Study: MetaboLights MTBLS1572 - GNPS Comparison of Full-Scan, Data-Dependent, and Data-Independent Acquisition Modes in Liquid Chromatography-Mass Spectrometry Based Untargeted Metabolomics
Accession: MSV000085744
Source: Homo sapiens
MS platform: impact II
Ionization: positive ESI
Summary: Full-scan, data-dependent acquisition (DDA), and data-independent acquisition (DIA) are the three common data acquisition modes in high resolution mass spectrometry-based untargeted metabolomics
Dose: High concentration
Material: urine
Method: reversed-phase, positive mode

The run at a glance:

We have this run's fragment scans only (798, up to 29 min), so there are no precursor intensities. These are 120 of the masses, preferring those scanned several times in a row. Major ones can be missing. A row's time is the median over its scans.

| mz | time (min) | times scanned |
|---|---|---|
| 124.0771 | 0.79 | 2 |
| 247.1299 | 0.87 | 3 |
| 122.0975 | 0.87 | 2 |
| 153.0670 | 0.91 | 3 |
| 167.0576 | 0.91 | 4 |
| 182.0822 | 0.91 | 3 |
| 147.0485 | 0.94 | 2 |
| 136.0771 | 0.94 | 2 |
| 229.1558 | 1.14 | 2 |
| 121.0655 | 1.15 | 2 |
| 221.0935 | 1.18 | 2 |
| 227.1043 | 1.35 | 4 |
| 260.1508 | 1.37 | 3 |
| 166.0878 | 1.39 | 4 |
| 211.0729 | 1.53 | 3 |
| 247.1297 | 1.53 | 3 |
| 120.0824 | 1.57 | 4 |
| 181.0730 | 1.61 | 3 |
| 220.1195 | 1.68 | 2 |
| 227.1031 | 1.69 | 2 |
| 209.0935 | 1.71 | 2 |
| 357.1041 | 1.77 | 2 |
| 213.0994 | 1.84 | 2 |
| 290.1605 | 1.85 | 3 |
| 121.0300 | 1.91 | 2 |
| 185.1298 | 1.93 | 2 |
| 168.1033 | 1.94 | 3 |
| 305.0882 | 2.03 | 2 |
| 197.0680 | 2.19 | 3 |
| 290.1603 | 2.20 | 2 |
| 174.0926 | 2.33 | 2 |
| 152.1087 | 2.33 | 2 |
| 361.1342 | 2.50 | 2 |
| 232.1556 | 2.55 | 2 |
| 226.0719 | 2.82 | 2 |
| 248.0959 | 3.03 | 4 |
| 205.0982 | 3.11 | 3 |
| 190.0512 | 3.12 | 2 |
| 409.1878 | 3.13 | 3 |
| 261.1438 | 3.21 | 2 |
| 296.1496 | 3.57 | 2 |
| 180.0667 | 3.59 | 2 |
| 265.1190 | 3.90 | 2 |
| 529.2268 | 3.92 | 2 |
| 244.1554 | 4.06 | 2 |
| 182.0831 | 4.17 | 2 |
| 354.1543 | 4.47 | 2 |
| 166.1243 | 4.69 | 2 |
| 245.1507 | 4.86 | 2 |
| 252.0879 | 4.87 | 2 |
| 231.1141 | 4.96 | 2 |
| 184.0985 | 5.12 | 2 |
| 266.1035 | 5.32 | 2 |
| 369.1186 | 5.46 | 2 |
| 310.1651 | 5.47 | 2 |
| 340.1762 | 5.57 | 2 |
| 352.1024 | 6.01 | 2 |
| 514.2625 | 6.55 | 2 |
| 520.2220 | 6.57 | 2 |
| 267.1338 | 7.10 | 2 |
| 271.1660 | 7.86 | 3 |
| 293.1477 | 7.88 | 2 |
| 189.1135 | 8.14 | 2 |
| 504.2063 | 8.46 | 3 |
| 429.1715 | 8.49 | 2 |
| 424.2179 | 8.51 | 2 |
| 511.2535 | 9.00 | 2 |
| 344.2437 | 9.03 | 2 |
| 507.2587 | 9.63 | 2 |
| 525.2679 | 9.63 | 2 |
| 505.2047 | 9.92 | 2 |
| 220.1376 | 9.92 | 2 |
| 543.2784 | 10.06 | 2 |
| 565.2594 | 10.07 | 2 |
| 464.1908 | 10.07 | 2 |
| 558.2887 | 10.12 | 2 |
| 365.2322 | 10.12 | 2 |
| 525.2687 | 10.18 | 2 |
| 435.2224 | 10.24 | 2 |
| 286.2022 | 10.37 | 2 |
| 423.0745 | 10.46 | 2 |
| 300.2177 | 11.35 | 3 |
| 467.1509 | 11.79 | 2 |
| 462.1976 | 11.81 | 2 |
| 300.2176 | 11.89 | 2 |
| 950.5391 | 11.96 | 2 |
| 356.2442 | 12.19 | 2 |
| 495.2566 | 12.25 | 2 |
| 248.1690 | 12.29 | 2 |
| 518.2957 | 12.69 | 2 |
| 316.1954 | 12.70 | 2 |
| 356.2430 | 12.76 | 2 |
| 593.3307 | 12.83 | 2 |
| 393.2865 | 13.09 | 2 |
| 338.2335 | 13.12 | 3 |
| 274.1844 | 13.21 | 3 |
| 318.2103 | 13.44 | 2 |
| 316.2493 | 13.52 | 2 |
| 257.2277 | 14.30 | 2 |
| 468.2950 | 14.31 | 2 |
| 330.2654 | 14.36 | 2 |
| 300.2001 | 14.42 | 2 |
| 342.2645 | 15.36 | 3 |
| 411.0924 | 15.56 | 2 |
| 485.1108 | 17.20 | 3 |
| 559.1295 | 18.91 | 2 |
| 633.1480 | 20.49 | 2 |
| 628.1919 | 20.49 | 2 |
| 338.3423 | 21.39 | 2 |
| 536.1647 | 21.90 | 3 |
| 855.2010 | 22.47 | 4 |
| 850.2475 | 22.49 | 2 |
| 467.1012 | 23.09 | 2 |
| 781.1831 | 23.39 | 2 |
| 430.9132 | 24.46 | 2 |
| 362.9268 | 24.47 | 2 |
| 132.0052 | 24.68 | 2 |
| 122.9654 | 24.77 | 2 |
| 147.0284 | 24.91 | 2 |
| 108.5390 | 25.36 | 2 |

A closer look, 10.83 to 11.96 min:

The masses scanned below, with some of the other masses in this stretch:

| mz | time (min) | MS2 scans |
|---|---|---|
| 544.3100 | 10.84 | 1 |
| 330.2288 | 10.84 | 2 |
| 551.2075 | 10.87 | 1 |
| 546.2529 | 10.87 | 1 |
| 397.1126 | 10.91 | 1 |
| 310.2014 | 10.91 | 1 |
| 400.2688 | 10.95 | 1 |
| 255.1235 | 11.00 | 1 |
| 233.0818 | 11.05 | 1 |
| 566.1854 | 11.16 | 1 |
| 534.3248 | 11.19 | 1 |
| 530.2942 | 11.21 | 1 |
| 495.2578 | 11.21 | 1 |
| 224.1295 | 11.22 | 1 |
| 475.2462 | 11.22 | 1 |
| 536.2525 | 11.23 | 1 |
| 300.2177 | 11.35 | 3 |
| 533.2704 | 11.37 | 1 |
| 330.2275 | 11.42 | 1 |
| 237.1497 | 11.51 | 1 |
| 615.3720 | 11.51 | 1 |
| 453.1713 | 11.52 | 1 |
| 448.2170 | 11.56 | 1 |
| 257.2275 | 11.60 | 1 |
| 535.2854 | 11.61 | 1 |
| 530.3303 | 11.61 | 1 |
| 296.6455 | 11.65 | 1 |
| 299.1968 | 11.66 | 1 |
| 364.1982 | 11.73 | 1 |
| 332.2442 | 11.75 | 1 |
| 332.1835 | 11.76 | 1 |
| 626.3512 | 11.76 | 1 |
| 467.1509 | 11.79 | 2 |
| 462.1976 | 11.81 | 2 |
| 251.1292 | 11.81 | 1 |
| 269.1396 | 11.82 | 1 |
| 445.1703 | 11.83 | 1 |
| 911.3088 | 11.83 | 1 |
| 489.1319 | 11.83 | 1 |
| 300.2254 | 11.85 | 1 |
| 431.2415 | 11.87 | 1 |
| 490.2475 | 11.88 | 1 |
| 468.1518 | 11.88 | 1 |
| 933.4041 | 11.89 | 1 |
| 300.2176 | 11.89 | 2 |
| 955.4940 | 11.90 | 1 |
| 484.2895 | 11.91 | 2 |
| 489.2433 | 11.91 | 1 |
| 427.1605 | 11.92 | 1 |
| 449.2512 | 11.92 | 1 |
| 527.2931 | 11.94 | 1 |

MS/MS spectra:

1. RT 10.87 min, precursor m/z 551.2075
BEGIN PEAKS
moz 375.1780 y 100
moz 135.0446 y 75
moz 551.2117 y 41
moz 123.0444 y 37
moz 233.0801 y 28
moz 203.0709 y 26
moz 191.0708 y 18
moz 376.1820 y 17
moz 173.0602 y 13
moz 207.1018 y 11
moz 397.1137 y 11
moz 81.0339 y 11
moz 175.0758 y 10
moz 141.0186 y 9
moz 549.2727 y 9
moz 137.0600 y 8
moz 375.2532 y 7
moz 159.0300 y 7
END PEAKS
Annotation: Best ion formula, uncertain: C25H36NaO12+. Another ion of the same compound would help confirm this.
Peaks: 551.2117 precursor | 375.1780 C19H28NaO6+ | 207.1018 C12H15O3+ | 203.0709 C12H11O3+ | 191.0708 C11H11O3+ | 175.0758 C11H11O2+ | 173.0602 C11H9O2+ | 159.0300 C6H7O5+ | 141.0186 C6H5O4+ | 137.0600 C8H9O2+ | 135.0446 C8H7O2+ | 123.0444 C7H7O2+ | 81.0339 C5H5O+

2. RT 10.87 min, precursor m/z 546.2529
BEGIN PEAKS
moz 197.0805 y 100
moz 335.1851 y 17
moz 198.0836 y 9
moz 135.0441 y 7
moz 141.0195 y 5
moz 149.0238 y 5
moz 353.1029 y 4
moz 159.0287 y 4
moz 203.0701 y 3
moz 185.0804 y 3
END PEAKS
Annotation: Ion C25H40NO12+, likely [M+NH4]+ of C25H36O12; structure open. A better scan would help confirm this.
Peaks: 335.1851 C19H27O5+ | 197.0805 C10H13O4+ | 149.0238 C8H5O3+ | 141.0195 C6H5O4+ | 135.0441 C8H7O2+

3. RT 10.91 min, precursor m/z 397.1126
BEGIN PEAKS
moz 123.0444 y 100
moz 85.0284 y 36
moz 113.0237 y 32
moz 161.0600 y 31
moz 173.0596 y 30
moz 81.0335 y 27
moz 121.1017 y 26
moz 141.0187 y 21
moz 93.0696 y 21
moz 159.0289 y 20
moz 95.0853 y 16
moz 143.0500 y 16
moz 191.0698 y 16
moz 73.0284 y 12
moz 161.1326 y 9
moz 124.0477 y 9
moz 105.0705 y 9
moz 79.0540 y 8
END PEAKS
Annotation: Low-mass fragments fit 121.1017 C9H13+, 113.0237 C5H5O3+, 105.0705 C8H9+, 73.0284 C3H5O2+. Formula candidates: C18H21O10+ 0.27. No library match.

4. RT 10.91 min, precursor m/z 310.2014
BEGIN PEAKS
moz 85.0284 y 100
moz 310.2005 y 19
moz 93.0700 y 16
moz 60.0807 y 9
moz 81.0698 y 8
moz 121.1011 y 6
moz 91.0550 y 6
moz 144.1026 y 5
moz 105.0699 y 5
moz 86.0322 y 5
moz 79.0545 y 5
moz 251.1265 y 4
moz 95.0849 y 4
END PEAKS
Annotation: acylcarnitine; CAR 10:3; C17H27NO4; [M+H]+. The chain is known only by its carbons and double bonds.
Peaks: 310.2005 precursor | 251.1265 C14H19O4+ loss of C3H9N | 144.1026 C7H14NO2+ | 121.1011 C9H13+ | 105.0699 C8H9+ | 93.0700 C7H9+ | 91.0550 C7H7+ | 85.0284 C4H5O2+ | 81.0698 C6H9+ | 79.0545 C6H7+ | 60.0807 C3H10N+

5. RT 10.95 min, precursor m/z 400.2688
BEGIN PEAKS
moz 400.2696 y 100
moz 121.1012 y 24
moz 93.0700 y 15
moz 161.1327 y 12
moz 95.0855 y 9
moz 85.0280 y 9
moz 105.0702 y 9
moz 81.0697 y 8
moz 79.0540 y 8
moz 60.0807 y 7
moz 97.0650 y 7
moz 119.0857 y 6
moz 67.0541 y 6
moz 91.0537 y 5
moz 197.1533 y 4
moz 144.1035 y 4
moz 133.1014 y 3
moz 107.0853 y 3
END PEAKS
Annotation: A weak lead: CAR 14:2;O2, C21H37NO6, [M+H]+.
Peaks: 400.2696 precursor | 197.1533 C12H21O2+ | 161.1327 C12H17+ | 144.1035 C7H14NO2+ | 133.1014 C10H13+ | 121.1012 C9H13+ | 119.0857 C9H11+ | 107.0853 C8H11+ | 105.0702 C8H9+ | 97.0650 C6H9O+ | 95.0855 C7H11+ | 93.0700 C7H9+ | 91.0537 C7H7+ | 85.0280 C4H5O2+ | 81.0697 C6H9+ | 79.0540 C6H7+ | 67.0541 C5H7+ | 60.0807 C3H10N+

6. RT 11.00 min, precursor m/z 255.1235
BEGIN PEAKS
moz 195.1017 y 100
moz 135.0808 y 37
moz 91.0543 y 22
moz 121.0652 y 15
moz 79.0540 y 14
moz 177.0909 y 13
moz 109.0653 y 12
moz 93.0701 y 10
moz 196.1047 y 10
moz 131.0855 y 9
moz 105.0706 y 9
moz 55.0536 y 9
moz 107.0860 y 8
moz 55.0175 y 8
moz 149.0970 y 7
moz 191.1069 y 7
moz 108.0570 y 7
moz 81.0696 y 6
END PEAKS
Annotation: Ion C13H19O5+, likely [M+H]+ of C13H18O5; structure open.
Structure candidates for C13H18O5 [M+H]+, most likely first: 3,4-dimethyl-5-carboxyethyl-2-furanbutanoic acid, Cc1c(CCCC(=O)O)oc(CCC(=O)O)c1C, p=26% | 4-methyl-5-carboxyethyl-2-furanpentanoic acid, Cc1cc(CCCCC(=O)O)oc1CCC(=O)O, p=11% | CC1CCC2CC(=O)OC3OC4CCC1C23OO4, p=9% | CC12CCC3CCCC4CC(=O)OC(O1)C34OO2, p=5% | CC12OCCC3(CCCC4CC(=O)OCC43O1)O2, p=4% | something else, p=45%
Peaks: 195.1017 C11H15O3+ loss of C2H4O2 | 191.1069 C12H15O2+ loss of CH2O2 + H2O | 177.0909 C11H13O2+ loss of C2H6O3 | 149.0970 C10H13O+ | 135.0808 C9H11O+ | 131.0855 C10H11+ | 121.0652 C8H9O+ | 109.0653 C7H9O+ | 107.0860 C8H11+ | 105.0706 C8H9+ | 93.0701 C7H9+ | 91.0543 C7H7+ | 81.0696 C6H9+ | 79.0540 C6H7+ | 55.0536 C4H7+ | 55.0175 C3H3O+

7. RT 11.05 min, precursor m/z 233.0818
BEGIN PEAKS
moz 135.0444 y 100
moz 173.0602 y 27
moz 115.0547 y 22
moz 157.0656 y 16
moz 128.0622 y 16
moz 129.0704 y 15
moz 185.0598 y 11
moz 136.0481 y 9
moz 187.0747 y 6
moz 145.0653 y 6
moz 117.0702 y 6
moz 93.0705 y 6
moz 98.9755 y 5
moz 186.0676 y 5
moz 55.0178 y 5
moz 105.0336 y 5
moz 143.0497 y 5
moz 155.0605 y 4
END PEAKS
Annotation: Ion C13H13O4+, likely [M+H]+ of C13H12O4; structure open. Likely class: Benzodioxoles.
Structure candidates, most likely first: Samin, OC1OCC2C(c3ccc4c(c3)OCO4)OCC12 as [M+H-H2O]+, p=8% | O=C1CC(C=Cc2ccc3c(c2)OCO3)CO1 as [M+H]+ (in silico), p=4% | 5-(1,3-benzodioxol-5-yl)-3-methylpenta-2,4-dienoic acid, CC(C=Cc1ccc2c(c1)OCO2)=CC(=O)O as [M+H]+, p=4% | something else, p=84%
Peaks: 187.0747 C12H11O2+ loss of CH2O2 | 185.0598 C12H9O2+ loss of CH4O2 | 173.0602 C11H9O2+ loss of C2H4O2 | 157.0656 C11H9O+ loss of C2H4O3 | 145.0653 C10H9O+ loss of C3H4O3 | 143.0497 C10H7O+ loss of C3H6O3 | 135.0444 C8H7O2+ loss of C5H6O2 | 129.0704 C10H9+ | 117.0702 C9H9+ | 115.0547 C9H7+ | 105.0336 C7H5O+ | 93.0705 C7H9+ | 55.0178 C3H3O+

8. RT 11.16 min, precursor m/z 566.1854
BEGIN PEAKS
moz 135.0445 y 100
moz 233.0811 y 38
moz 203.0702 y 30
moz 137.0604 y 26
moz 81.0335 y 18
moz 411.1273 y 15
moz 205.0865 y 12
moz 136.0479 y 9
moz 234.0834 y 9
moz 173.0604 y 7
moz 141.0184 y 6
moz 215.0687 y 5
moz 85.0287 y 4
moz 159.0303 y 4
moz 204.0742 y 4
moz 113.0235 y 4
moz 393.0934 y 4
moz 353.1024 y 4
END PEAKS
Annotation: Ion C26H32NO13+, likely [M+NH4]+ of C26H28O13; structure open.
Peaks: 411.1273 C19H23O10+ | 353.1024 C20H17O6+ | 233.0811 C13H13O4+ | 215.0687 C13H11O3+ | 205.0865 C12H13O3+ | 203.0702 C12H11O3+ | 173.0604 C11H9O2+ | 159.0303 C6H7O5+ | 141.0184 C6H5O4+ | 137.0604 C8H9O2+ | 135.0445 C8H7O2+ | 113.0235 C5H5O3+ | 85.0287 C4H5O2+ | 81.0335 C5H5O+

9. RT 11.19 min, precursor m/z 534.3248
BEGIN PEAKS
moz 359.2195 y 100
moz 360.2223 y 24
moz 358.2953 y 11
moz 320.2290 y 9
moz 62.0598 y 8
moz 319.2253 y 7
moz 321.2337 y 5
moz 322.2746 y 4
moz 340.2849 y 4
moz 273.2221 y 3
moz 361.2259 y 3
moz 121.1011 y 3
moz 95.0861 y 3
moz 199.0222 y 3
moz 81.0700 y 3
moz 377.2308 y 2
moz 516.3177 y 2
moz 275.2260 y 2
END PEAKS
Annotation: Low-mass fragments fit 62.0598 C2H8NO+. Formula candidates: C30H48NO5S+ 0.24. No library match.

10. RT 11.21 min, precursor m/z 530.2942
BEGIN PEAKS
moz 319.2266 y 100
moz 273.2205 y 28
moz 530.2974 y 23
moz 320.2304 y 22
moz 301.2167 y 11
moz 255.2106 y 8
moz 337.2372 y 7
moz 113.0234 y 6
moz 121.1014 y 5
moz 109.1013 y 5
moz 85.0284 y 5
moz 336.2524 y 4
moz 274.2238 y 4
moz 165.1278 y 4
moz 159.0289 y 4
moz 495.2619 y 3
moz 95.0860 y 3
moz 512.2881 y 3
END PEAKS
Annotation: Ion C26H44NO10+, likely [M+NH4]+ of C26H40O10; structure open.
Peaks: 530.2974 precursor | 337.2372 C20H33O4+ | 336.2524 C20H34NO3+ | 319.2266 C20H31O3+ | 301.2167 C20H29O2+ | 273.2205 C19H29O+ | 255.2106 C19H27+ | 121.1014 C9H13+ | 113.0234 C5H5O3+ | 109.1013 C8H13+ | 85.0284 C4H5O2+

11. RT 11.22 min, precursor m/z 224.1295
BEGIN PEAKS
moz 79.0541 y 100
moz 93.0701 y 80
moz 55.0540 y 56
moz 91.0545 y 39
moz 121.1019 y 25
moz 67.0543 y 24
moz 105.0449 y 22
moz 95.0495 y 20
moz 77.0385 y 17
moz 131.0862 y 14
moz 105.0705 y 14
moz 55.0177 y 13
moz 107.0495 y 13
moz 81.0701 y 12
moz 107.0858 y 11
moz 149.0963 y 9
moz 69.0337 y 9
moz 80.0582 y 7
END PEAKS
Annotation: Ion formula C12H18NO3+; adduct and structure open. Likely class: Carboxylic acids and derivatives.
Peaks: 149.0963 C10H13O+ loss of C2H5NO2 | 131.0862 C10H11+ loss of C2H7NO3 | 121.1019 C9H13+ | 107.0858 C8H11+ | 107.0495 C7H7O+ | 105.0705 C8H9+ | 95.0495 C6H7O+ | 93.0701 C7H9+ | 91.0545 C7H7+ | 81.0701 C6H9+ | 79.0541 C6H7+ | 77.0385 C6H5+ | 69.0337 C4H5O+ | 67.0543 C5H7+ | 55.0540 C4H7+ | 55.0177 C3H3O+

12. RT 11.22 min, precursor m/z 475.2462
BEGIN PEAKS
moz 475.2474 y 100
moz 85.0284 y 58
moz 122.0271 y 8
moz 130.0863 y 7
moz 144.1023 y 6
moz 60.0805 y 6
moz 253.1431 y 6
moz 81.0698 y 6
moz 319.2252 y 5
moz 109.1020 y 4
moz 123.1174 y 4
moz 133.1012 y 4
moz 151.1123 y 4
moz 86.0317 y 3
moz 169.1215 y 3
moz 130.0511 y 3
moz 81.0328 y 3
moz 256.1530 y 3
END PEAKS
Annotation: Ion C22H39N2O7S+, likely [M+H]+ of C22H38N2O7S; structure open.
Structure candidates for C22H38N2O7S [M+H]+, most likely first: CCCCCC=CC(CC(=O)OC(CC(=O)[O-])C[N+](C)(C)C)SCC(NC(C)=O)C(=O)O (in silico), p=15% | something else, p=85%
Peaks: 475.2474 precursor | 256.1530 C13H22NO4+ | 253.1431 C14H21O4+ | 169.1215 C10H17O2+ | 151.1123 C10H15O+ | 144.1023 C7H14NO2+ | 133.1012 C10H13+ | 130.0863 C6H12NO2+ | 130.0511 C5H8NO3+ | 123.1174 C9H15+ | 122.0271 C3H8NO2S+ | 109.1020 C8H13+ | 85.0284 C4H5O2+ | 81.0698 C6H9+ | 81.0328 C5H5O+ | 60.0805 C3H10N+

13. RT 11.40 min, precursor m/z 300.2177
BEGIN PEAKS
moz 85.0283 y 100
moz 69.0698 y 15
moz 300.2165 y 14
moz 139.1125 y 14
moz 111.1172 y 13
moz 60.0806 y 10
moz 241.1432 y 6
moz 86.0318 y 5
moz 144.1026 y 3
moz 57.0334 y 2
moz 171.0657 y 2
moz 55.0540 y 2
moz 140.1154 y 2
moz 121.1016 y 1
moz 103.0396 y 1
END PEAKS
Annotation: CAR 9:1, C16H29NO4, [M+H]+; acylcarnitine by its class-specific fragments.
Peaks: 300.2165 precursor | 241.1432 C13H21O4+ loss of C3H9N | 139.1125 C9H15O+ | 111.1172 C8H15+ | 85.0283 C4H5O2+ | 69.0698 C5H9+ | 60.0806 C3H10N+

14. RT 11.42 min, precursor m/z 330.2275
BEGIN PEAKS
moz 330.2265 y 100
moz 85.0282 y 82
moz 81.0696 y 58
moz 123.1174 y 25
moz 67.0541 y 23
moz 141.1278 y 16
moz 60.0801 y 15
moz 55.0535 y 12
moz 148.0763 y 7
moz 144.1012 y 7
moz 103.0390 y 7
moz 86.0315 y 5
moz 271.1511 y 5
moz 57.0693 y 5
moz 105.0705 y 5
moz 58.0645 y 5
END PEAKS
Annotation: Lipid: CAR 10:1;O (C17H31NO5, [M+H]+).
Peaks: 330.2265 precursor | 148.0763 C9H10NO+ | 144.1012 C7H14NO2+ | 141.1278 C9H17O+ | 123.1174 C9H15+ | 105.0705 C8H9+ | 103.0390 C4H7O3+ | 85.0282 C4H5O2+ | 81.0696 C6H9+ | 67.0541 C5H7+ | 60.0801 C3H10N+ | 58.0645 C3H8N+ | 57.0693 C4H9+ | 55.0535 C4H7+

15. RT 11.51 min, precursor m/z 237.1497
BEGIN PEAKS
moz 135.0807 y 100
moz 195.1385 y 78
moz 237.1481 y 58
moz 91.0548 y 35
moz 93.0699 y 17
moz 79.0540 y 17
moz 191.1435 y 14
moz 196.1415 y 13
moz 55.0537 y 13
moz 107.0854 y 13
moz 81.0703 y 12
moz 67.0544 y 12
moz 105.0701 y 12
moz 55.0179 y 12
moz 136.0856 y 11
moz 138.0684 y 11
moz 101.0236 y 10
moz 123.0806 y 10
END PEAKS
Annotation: Ion formula C14H21O3+; adduct and structure open.
Structure candidates for C14H22O4 [M+H-H2O]+, most likely first: CCCCCc1oc(C(O)CC(=O)O)c(C)c1C (in silico), p=13% | CCCCCc1oc(CCC(=O)O)c(CO)c1C (in silico), p=3% | something else, p=84%
Peaks: 237.1481 precursor | 195.1385 C12H19O2+ loss of C2H2O | 191.1435 C13H19O+ loss of CH2O2 | 135.0807 C9H11O+ | 123.0806 C8H11O+ | 107.0854 C8H11+ | 105.0701 C8H9+ | 101.0236 C4H5O3+ | 93.0699 C7H9+ | 91.0548 C7H7+ | 81.0703 C6H9+ | 79.0540 C6H7+ | 67.0544 C5H7+ | 55.0537 C4H7+ | 55.0179 C3H3O+

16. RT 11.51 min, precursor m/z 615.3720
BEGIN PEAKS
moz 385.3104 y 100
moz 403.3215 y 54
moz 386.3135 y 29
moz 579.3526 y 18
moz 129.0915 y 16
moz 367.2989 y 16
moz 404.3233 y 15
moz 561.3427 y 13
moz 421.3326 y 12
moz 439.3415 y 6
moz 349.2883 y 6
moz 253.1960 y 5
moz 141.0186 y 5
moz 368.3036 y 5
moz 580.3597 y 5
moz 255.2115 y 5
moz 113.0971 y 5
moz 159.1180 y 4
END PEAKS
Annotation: Ion C32H55O11+, likely [M+H]+ of C32H54O11; structure open. Likely class: Steroids and steroid derivatives.
Peaks: 579.3526 C32H51O9+ loss of 2 H2O | 561.3427 C32H49O8+ loss of 3 H2O | 439.3415 C26H47O5+ | 421.3326 C26H45O4+ | 403.3215 C26H43O3+ | 385.3104 C26H41O2+ | 255.2115 C19H27+ | 253.1960 C19H25+ | 159.1180 C12H15+ | 141.0186 C6H5O4+ | 129.0915 C7H13O2+ | 113.0971 C7H13O+

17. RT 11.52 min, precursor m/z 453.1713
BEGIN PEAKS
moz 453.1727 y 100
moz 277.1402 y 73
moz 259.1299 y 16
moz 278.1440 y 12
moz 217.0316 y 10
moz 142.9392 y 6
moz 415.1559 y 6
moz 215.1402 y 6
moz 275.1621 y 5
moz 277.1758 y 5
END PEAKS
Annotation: Best ion formula, uncertain: C20H30NaO10+. Another ion of the same compound would help confirm this.
Peaks: 453.1727 precursor | 415.1559 C17H28NaO10+ loss of C3H2 | 277.1758 C15H26NaO3+ | 277.1402 C14H22NaO4+ | 259.1299 C14H20NaO3+ | 217.0316 C6H10NaO7+ | 215.1402 C13H20NaO+

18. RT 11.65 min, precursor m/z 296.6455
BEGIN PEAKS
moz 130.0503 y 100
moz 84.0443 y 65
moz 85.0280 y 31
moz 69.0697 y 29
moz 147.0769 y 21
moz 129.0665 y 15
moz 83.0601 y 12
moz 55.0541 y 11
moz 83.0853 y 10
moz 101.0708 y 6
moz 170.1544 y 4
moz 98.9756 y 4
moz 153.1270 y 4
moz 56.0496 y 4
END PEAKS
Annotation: Low-mass fragments fit 83.0853 C6H11+, 69.0697 C5H9+, 55.0541 C4H7+. No confident formula. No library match.

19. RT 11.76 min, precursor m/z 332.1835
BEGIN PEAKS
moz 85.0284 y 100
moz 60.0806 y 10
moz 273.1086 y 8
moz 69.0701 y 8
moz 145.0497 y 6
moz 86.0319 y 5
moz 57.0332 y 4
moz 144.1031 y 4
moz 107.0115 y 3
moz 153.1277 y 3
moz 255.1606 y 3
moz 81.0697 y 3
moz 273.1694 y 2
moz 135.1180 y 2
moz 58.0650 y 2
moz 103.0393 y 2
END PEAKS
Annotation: Best ion formula, uncertain: C17H27NNaO4+. Another ion of the same compound would help confirm this.
Peaks: 273.1086 C14H18NaO4+ loss of C3H9N | 145.0497 C6H9O4+ | 85.0284 C4H5O2+ | 69.0701 C5H9+ | 60.0806 C3H10N+

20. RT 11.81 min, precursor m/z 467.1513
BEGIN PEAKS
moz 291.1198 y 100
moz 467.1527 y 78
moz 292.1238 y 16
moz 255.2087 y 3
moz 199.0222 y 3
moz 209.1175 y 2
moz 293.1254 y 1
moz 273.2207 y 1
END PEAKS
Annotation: Best ion formula, uncertain: C20H28NaO11+.
Peaks: 467.1527 precursor | 291.1198 C14H20NaO5+

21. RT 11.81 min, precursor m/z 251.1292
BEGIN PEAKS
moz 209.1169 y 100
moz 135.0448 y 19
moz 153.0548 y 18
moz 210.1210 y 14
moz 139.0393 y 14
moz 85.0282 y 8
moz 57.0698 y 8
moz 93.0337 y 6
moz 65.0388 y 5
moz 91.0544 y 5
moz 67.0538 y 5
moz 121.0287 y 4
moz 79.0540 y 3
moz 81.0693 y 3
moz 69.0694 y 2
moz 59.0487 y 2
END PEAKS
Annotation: Ion C14H19O4+, likely [M+H]+ of C14H18O4; structure open.
Peaks: 209.1169 C12H17O3+ loss of C2H2O | 153.0548 C8H9O3+ loss of C6H10O | 139.0393 C7H7O3+ | 135.0448 C8H7O2+ | 93.0337 C6H5O+ | 91.0544 C7H7+ | 85.0282 C4H5O2+ | 67.0538 C5H7+ | 65.0388 C5H5+ | 57.0698 C4H9+

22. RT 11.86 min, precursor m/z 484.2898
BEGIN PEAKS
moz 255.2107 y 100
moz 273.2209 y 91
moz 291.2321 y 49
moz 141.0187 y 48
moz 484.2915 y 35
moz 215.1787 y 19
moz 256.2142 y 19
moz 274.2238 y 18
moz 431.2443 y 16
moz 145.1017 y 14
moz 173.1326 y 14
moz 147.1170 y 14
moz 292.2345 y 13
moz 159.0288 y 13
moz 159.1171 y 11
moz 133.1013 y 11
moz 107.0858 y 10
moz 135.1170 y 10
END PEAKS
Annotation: [M+NH4]+ of C25H38O8; probably Androsterone glucuronide, CC12CCC3C(CCC4CC(OC5OC(C(=O)O)C(O)C(O)C5O)CCC43C)C1CCC2=O or a near isomer. Likely class: Steroids and steroid derivatives.
Peaks: 484.2915 precursor | 431.2443 C25H35O6+ loss of 2 H2O + NH3 | 291.2321 C19H31O2+ | 273.2209 C19H29O+ | 255.2107 C19H27+ | 215.1787 C16H23+ | 173.1326 C13H17+ | 159.1171 C12H15+ | 159.0288 C6H7O5+ | 147.1170 C11H15+ | 145.1017 C11H13+ | 141.0187 C6H5O4+ | 135.1170 C10H15+ | 133.1013 C10H13+ | 107.0858 C8H11+

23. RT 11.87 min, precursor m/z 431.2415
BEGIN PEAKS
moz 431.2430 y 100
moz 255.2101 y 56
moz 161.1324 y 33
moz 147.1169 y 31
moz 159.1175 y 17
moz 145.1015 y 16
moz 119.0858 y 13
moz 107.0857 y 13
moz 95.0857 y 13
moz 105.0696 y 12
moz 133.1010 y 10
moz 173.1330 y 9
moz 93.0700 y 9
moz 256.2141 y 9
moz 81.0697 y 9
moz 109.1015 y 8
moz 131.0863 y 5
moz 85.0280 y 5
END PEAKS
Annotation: Appears at about the same time as scan 22, and together they fit one molecule, C25H38O8, as [M+NH4]+ there and [M+H-2H2O]+ here. [M+H-2H2O]+ of C25H38O8; probably Androsterone glucuronide, CC12CCC3C(CCC4CC(OC5OC(C(=O)O)C(O)C(O)C5O)CCC43C)C1CCC2=O or a near isomer. Likely class: Steroids and steroid derivatives.
Peaks: 431.2430 precursor | 255.2101 C19H27+ | 173.1330 C13H17+ | 161.1324 C12H17+ | 159.1175 C12H15+ | 147.1169 C11H15+ | 145.1015 C11H13+ | 133.1010 C10H13+ | 131.0863 C10H11+ | 119.0858 C9H11+ | 109.1015 C8H13+ | 107.0857 C8H11+ | 105.0696 C8H9+ | 95.0857 C7H11+ | 93.0700 C7H9+ | 85.0280 C4H5O2+ | 81.0697 C6H9+

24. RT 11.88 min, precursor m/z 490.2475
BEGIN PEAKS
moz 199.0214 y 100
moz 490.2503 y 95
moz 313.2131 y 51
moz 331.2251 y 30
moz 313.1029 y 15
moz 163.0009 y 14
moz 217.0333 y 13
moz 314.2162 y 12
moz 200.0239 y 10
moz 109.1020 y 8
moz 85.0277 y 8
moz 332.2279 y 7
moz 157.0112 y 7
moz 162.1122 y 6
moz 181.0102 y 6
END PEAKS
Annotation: [M+Na]+ of C25H38O8; a weak lead is Androsterone glucuronide, CC12CCC3C(CCC4CC(OC5OC(C(=O)O)C(O)C(O)C5O)CCC43C)C1CCC2=O or something close to it. The selected precursor is its M+1 isotope peak.

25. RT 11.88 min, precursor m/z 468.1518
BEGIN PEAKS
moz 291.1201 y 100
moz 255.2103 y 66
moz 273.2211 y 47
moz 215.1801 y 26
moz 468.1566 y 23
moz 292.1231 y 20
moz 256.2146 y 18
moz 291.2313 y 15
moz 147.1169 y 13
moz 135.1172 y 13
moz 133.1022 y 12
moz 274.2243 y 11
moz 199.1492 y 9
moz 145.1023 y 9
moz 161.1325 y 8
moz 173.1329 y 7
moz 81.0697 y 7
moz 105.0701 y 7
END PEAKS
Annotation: Low-mass fragments fit 173.1329 C13H17+, 145.1023 C11H13+, 135.1172 C10H15+, 133.1022 C10H13+, 105.0701 C8H9+. No confident formula. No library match.

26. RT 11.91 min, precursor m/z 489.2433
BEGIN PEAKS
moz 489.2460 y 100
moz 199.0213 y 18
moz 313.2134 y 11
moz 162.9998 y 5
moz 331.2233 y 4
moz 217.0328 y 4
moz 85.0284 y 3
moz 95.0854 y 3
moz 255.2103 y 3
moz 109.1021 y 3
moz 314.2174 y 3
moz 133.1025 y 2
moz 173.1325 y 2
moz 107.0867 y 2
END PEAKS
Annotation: Elutes with scan 22, and the two masses fit one molecule, C25H38O8, as [M+NH4]+ there and [M+Na]+ here. [M+Na]+ of C25H38O8; probably Androsterone glucuronide, CC12CCC3C(CCC4CC(OC5OC(C(=O)O)C(O)C(O)C5O)CCC43C)C1CCC2=O or a near isomer. Likely class: Steroids and steroid derivatives.
Peaks: 489.2460 precursor | 331.2233 C19H32NaO3+ | 313.2134 C19H30NaO2+ | 199.0213 C6H8NaO6+ | 173.1325 C13H17+ | 162.9998 C6H4NaO4+ | 133.1025 C10H13+ | 109.1021 C8H13+ | 107.0867 C8H11+ | 95.0854 C7H11+ | 85.0284 C4H5O2+

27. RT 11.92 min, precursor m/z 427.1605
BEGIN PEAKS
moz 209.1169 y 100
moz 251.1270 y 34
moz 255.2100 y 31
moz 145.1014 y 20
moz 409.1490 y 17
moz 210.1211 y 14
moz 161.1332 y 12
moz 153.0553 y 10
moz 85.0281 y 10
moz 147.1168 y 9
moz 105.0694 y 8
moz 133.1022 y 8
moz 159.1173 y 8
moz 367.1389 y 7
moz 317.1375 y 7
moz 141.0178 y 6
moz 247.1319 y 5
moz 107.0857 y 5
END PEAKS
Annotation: Best ion formula, uncertain: C20H27O10+. Another ion of the same compound would help confirm this.
Peaks: 409.1490 C20H25O9+ loss of H2O | 367.1389 C18H23O8+ loss of C2H4O2 | 317.1375 C18H21O5+ | 251.1270 C14H19O4+ | 247.1319 C15H19O3+ | 209.1169 C12H17O3+ | 161.1332 C12H17+ | 159.1173 C12H15+ | 153.0553 C8H9O3+ | 147.1168 C11H15+ | 145.1014 C11H13+ | 141.0178 C6H5O4+ | 133.1022 C10H13+ | 107.0857 C8H11+ | 105.0694 C8H9+ | 85.0281 C4H5O2+

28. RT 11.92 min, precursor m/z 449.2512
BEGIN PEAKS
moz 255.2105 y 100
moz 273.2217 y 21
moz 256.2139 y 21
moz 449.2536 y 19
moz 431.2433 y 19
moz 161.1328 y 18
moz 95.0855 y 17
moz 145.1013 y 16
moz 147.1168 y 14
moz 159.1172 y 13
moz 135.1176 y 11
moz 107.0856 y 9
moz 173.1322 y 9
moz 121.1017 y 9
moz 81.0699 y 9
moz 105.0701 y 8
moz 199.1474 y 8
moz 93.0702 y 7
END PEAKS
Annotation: Elutes with scan 22, and the two masses fit one molecule, C25H38O8, as [M+NH4]+ there and [M+H-H2O]+ here. Without that clue: Formula candidates: C20H37N2O9+ 0.55. If right, neutral C20H36N2O9, [M+H]+. Under C20H37N2O9+: fragments: 431.2433 C20H35N2O8+, 273.2217 C19H29O+, 255.2105 C19H27+, 199.1474 C15H19+, 173.1322 C13H17+, 161.1328 C12H17+, 159.1172 C12H15+, 147.1168 C11H15+, 145.1013 C11H13+, 135.1176 C10H15+, 121.1017 C9H13+, 107.0856 C8H11+, 105.0701 C8H9+, 95.0855 C7H11+, 93.0702 C7H9+, 81.0699 C6H9+. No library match.

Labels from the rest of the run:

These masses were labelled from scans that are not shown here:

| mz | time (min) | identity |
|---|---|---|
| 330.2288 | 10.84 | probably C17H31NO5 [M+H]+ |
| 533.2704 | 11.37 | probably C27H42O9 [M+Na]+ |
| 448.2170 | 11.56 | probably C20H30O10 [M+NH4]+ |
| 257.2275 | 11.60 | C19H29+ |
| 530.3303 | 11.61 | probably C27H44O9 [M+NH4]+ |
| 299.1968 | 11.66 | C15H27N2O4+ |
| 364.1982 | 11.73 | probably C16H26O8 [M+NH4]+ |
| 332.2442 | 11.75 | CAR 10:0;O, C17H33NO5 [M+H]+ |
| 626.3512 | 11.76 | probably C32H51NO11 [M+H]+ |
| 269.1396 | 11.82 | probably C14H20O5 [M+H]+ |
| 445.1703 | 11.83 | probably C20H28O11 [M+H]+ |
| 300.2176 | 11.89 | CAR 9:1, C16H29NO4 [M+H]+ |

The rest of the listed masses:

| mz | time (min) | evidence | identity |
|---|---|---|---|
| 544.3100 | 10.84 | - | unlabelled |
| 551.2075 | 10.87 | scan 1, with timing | probably [M+Na]+ of the molecule that gives 546.2529 (C25H36O12) |
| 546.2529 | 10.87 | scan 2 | probably C25H36O12 [M+NH4]+ |
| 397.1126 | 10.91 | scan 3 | unlabelled |
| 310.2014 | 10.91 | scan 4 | CAR 10:3, C17H27NO4 [M+H]+ |
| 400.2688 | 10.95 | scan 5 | tentatively CAR 14:2;O2, C21H37NO6 [M+H]+ |
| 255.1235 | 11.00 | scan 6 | probably C13H18O5 [M+H]+ |
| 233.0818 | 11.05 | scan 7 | probably C13H12O4 [M+H]+ |
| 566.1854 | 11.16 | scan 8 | probably C26H28O13 [M+NH4]+ |
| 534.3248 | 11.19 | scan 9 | unlabelled |
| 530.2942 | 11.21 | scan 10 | probably C26H40O10 [M+NH4]+ |
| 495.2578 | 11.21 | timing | probably [M+H-H2O]+ of the molecule that gives 530.2942 (C26H40O10) |
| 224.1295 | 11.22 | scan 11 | C12H18NO3+ |
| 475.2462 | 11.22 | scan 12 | probably C22H38N2O7S [M+H]+ |
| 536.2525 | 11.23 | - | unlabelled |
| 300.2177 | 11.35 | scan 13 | CAR 9:1, C16H29NO4 [M+H]+ |
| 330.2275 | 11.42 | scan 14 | CAR 10:1;O, C17H31NO5 [M+H]+ |
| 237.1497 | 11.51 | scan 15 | C14H21O3+ |
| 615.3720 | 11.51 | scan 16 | probably C32H54O11 [M+H]+ |
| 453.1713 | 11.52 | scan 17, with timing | probably [M+Na]+ of the molecule that gives 448.2170 (C20H30O10) |
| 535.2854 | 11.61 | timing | probably [M+Na]+ of the molecule that gives 530.3303 (C27H44O9) |
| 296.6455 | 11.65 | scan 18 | unlabelled |
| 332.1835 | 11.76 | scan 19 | tentatively C17H27NNaO4+ |
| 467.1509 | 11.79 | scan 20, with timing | probably [M+Na]+ of the molecule that gives 445.1703 (C20H28O11) |
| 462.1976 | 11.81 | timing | probably [M+NH4]+ of the molecule that gives 445.1703 (C20H28O11) |
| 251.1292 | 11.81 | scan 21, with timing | probably [M+H-H2O]+ of the molecule that gives 269.1396 (C14H20O5) |
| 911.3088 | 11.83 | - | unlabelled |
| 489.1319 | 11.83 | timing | probably [M+2Na-H]+ of the molecule that gives 445.1703 (C20H28O11) |
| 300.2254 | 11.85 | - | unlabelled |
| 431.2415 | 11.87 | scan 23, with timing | probably [M+H-2H2O]+ of the molecule that gives 484.2895 (likely Androsterone glucuronide or an isomer) |
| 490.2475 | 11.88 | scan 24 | perhaps an isotope peak of C25H38NaO8+ |
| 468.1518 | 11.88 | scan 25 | unlabelled |
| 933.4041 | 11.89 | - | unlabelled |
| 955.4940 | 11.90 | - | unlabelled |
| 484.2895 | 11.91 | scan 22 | likely Androsterone glucuronide or an isomer, C25H38O8 [M+NH4]+ |
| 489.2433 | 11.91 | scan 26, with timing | probably [M+Na]+ of the molecule that gives 484.2895 (likely Androsterone glucuronide or an isomer) |
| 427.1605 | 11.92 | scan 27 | tentatively C20H27O10+ |
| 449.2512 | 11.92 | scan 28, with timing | probably [M+H-H2O]+ of the molecule that gives 484.2895 (likely Androsterone glucuronide or an isomer) |
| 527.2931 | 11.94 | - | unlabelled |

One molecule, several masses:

- At 10.87 min, 2 masses probably come from one molecule, C25H36O12: 546.2529 [M+NH4]+ and 551.2075 [M+Na]+.
- At 11.21 min, 2 masses probably come from one molecule, C26H40O10: 530.2942 [M+NH4]+ and 495.2578 [M+H-H2O]+.
- At 11.56 min, 2 masses probably come from one molecule, C20H30O10: 448.2170 [M+NH4]+ and 453.1713 [M+Na]+.
- At 11.61 min, 2 masses probably come from one molecule, C27H44O9: 530.3303 [M+NH4]+ and 535.2854 [M+Na]+.
- At 11.82 min, 2 masses probably come from one molecule, C14H20O5: 269.1396 [M+H]+ and 251.1292 [M+H-H2O]+.
- At 11.83 min, 4 masses probably come from one molecule, C20H28O11: 445.1703 [M+H]+, 467.1509 [M+Na]+, 462.1976 [M+NH4]+ and 489.1319 [M+2Na-H]+.
- At 11.91 min, 4 masses probably come from one molecule, likely Androsterone glucuronide or an isomer (C25H38O8): 484.2895 [M+NH4]+, 489.2433 [M+Na]+, 449.2512 [M+H-H2O]+ and 431.2415 [M+H-2H2O]+.